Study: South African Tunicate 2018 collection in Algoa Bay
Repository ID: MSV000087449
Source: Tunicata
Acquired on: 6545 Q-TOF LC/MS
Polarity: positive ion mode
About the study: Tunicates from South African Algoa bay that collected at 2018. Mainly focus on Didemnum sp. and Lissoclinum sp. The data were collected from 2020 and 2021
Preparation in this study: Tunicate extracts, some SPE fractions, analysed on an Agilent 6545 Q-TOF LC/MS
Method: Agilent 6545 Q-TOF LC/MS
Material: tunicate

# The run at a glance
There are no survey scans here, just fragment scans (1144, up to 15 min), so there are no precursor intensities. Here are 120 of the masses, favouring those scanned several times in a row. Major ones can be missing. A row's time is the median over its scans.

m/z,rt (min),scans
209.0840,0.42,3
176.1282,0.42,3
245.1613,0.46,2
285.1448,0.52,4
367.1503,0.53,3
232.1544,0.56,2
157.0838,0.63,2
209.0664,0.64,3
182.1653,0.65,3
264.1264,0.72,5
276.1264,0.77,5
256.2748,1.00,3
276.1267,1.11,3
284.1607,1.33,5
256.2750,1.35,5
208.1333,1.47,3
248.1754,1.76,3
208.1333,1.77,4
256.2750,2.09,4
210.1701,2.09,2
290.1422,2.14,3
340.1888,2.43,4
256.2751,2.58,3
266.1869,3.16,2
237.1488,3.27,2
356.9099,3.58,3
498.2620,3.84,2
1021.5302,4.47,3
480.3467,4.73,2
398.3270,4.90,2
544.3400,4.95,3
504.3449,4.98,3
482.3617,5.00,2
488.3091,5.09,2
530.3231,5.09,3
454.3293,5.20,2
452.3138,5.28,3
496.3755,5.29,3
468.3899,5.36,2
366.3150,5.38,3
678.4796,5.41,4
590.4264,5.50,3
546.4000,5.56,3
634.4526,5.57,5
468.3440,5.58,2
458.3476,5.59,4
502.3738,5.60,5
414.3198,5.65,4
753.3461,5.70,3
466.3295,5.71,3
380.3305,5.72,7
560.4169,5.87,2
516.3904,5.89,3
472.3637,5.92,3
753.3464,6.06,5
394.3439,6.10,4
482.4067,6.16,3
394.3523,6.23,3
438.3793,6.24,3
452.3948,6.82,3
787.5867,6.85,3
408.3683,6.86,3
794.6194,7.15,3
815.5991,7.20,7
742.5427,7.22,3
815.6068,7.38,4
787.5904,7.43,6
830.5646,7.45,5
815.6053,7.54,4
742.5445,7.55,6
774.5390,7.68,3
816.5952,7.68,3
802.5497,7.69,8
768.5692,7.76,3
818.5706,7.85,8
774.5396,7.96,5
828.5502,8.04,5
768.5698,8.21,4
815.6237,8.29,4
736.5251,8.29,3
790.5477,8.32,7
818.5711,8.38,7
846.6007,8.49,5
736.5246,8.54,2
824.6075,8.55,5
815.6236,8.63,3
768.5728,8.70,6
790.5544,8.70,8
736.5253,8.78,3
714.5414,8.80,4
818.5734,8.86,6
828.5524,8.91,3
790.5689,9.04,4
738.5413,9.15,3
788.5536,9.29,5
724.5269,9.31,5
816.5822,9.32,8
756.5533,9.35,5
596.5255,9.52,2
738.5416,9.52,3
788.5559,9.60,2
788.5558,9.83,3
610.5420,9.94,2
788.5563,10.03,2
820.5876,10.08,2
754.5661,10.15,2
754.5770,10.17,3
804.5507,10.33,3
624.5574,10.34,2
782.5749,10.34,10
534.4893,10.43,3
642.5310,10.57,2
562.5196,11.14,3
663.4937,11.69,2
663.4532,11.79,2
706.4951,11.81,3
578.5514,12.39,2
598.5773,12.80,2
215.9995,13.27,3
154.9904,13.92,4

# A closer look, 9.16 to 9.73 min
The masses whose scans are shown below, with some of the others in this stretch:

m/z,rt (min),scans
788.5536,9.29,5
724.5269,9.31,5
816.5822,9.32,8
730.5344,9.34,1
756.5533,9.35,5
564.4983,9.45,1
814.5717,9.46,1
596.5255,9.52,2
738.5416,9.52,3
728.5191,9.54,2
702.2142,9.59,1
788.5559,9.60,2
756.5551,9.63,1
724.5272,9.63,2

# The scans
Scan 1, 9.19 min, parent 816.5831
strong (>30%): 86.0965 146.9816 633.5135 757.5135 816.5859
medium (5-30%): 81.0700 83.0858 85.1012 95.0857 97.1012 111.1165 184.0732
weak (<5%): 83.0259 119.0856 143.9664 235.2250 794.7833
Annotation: Fragments: 757.5135 C43H75NaO7P+, 146.9816 C2H5NaO4P+. Tentative composition C46H84NNaO7P+.

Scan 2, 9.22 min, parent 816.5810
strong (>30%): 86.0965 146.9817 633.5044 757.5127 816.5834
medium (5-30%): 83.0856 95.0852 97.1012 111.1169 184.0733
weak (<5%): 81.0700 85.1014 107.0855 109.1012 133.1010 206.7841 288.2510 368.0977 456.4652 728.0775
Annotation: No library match. No formula scored well. Low-mass fragments fit 111.1169 C8H15+, 97.1012 C7H13+, 95.0852 C7H11+, 86.0965 C5H12N+, 83.0856 C6H11+.

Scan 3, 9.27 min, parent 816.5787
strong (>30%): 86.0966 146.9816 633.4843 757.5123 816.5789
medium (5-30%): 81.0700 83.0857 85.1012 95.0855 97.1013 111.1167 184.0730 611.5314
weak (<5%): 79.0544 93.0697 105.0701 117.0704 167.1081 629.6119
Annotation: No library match. No formula scored well. Low-mass fragments fit 111.1167 C8H15+, 97.1013 C7H13+, 86.0966 C5H12N+, 83.0857 C6H11+, 81.0700 C6H9+.

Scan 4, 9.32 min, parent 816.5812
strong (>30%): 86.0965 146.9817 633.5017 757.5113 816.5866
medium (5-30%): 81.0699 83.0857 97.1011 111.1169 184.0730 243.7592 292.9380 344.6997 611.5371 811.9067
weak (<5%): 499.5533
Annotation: Assigned ions: 757.5113 C43H75NaO7P+, 146.9817 C2H5NaO4P+, 86.0965 C5H12N+, 83.0857 C6H11+. Tentative composition C46H84NNaO7P+.

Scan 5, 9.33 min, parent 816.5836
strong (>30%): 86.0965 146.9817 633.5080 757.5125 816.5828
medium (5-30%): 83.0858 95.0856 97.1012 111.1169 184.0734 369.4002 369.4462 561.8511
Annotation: Assigned ions: 757.5125 C43H75NaO7P+, 146.9817 C2H5NaO4P+, 111.1169 C8H15+, 97.1012 C7H13+, 86.0965 C5H12N+, 83.0858 C6H11+. Tentative composition C46H84NNaO7P+.

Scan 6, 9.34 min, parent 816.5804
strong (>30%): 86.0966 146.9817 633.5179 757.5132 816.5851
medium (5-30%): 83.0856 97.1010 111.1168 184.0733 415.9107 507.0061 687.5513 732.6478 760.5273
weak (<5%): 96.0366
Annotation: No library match. No formula scored well. Low-mass fragments fit 111.1168 C8H15+, 97.1010 C7H13+, 86.0966 C5H12N+, 83.0856 C6H11+.

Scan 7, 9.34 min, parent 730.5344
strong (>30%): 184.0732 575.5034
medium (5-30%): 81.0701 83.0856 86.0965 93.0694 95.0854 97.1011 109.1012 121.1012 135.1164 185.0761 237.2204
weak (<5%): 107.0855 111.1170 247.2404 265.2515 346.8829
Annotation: Assigned product ions: 575.5034 C37H67O4+, 184.0732 C5H15NO4P+. Lipid: PC 32:2 (C40H76NO8P, [M+H]+). Only the total of carbons and double bonds is known.

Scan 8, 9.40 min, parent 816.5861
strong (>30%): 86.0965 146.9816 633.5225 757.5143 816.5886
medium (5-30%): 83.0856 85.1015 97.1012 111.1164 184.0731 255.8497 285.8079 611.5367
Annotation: Assigned ions: 757.5143 C43H75NaO7P+, 146.9816 C2H5NaO4P+. Tentative composition C46H84NNaO7P+.

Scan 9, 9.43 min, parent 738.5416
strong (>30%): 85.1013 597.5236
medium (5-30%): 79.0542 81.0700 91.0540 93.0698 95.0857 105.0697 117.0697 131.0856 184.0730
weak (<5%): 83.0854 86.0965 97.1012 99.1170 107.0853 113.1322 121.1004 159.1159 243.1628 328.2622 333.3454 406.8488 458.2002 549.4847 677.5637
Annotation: Fragment formulas: 597.5236 C40H69O3+, 184.0730 C5H15NO4P+, 95.0857 C7H11+, 85.1013 C6H13+. Tentative composition C42H77NO7P+.

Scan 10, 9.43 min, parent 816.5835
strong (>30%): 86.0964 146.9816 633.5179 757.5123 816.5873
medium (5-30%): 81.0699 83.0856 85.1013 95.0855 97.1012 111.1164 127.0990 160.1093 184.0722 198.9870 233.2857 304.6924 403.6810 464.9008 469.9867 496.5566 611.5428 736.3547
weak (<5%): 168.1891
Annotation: Assigned product ions: 757.5123 C43H75NaO7P+, 146.9816 C2H5NaO4P+, 86.0964 C5H12N+. Tentative composition C46H84NNaO7P+.

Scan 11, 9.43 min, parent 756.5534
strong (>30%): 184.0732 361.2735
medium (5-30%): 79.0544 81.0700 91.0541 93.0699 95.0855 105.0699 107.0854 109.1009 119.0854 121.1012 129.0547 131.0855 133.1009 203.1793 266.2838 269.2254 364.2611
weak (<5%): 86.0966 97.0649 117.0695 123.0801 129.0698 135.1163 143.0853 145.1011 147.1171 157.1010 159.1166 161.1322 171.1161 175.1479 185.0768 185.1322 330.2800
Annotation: Fragments: 361.2735 C23H37O3+, 203.1793 C15H23+, 184.0732 C5H15NO4P+, 119.0854 C9H11+, 95.0855 C7H11+, 91.0541 C7H7+. Tentative composition C42H79NO8P+.

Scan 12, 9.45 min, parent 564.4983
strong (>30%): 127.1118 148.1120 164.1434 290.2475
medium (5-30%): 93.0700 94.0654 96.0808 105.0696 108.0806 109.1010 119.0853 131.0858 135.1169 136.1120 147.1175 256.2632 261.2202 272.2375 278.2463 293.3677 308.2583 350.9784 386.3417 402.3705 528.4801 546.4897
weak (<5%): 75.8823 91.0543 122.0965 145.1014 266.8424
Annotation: Tentative composition C35H66NO4+.

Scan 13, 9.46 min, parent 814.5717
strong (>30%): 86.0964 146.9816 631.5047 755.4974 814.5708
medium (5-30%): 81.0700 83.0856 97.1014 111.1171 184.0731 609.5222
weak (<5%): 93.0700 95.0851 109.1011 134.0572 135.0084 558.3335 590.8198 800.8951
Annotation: Assigned ions: 755.4974 C43H73NaO7P+, 146.9816 C2H5NaO4P+, 86.0964 C5H12N+. Probably PC O-38:6, C46H82NO7P, as [M+Na]+.

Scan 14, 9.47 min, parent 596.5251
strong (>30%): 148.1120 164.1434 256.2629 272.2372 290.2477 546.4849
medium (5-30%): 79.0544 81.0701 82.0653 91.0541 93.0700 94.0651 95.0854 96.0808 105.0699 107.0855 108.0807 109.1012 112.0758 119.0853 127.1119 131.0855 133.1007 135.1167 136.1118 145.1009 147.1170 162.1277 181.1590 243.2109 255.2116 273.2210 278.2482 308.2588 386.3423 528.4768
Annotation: Fragment formulas: 290.2477 C19H32NO+, 272.2372 C19H30N+, 164.1434 C11H18N+, 148.1120 C10H14N+. C36H70NO5+; most likely C36H69NO5 as [M+H]+. No structure assigned.

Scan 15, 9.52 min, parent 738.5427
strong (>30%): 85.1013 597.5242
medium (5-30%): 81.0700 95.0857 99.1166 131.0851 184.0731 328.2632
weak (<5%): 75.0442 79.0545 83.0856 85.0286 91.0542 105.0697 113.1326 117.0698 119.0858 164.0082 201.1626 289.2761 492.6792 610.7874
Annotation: Tentative composition C42H77NO7P+. Class: Glycerophospholipids.

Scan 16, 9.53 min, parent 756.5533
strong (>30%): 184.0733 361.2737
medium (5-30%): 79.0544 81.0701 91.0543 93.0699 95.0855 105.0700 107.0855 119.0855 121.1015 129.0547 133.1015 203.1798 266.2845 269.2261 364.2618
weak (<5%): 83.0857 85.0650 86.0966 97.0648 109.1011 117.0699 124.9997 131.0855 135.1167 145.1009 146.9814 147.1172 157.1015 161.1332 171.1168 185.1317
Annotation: Tentative composition C42H79NO8P+.

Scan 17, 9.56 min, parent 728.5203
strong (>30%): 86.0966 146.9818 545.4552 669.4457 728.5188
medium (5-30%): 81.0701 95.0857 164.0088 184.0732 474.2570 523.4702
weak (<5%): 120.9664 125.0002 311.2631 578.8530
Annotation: Fragment formulas: 146.9818 C2H5NaO4P+, 86.0966 C5H12N+. C38H76NNaO8P+; most likely C38H76NO8P as [M+Na]+. No structure assigned. Class: Glycerophospholipids.

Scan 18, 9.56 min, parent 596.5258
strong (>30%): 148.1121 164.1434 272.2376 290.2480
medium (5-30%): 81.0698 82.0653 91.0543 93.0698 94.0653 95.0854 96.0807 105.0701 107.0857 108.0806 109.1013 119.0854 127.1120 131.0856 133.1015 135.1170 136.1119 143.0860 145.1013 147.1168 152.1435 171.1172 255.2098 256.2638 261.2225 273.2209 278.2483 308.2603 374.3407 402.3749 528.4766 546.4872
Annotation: Fragment formulas: 290.2480 C19H32NO+, 272.2376 C19H30N+, 164.1434 C11H18N+, 148.1121 C10H14N+. C36H70NO5+; most likely C36H69NO5 as [M+H]+. No structure assigned.

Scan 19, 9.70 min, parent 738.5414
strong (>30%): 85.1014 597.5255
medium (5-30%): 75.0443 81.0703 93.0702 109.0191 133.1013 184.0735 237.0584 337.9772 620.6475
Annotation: Assigned ions: 597.5255 C40H69O3+, 184.0735 C5H15NO4P+, 85.1014 C6H13+, 75.0443 C3H7O2+. Tentative composition C42H77NO7P+. Class: Glycerophospholipids.

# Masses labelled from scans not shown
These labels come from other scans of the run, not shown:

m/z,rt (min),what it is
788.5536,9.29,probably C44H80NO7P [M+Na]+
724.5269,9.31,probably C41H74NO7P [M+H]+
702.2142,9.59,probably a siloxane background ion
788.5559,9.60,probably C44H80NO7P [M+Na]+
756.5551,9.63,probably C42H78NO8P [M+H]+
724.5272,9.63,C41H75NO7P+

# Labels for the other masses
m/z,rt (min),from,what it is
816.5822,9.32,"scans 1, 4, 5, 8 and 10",tentatively C46H84NNaO7P+
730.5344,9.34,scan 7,"PC 32:2, C40H76NO8P [M+H]+"
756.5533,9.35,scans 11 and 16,tentatively C42H79NO8P+
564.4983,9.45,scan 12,tentatively C35H66NO4+
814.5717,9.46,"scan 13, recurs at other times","likely PC O-38:6, C46H82NO7P [M+Na]+ (perhaps background, or a peak's tail)"
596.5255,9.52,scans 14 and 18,probably C36H69NO5 [M+H]+
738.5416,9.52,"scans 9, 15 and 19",tentatively C42H77NO7P+
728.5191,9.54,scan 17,probably C38H76NO8P [M+Na]+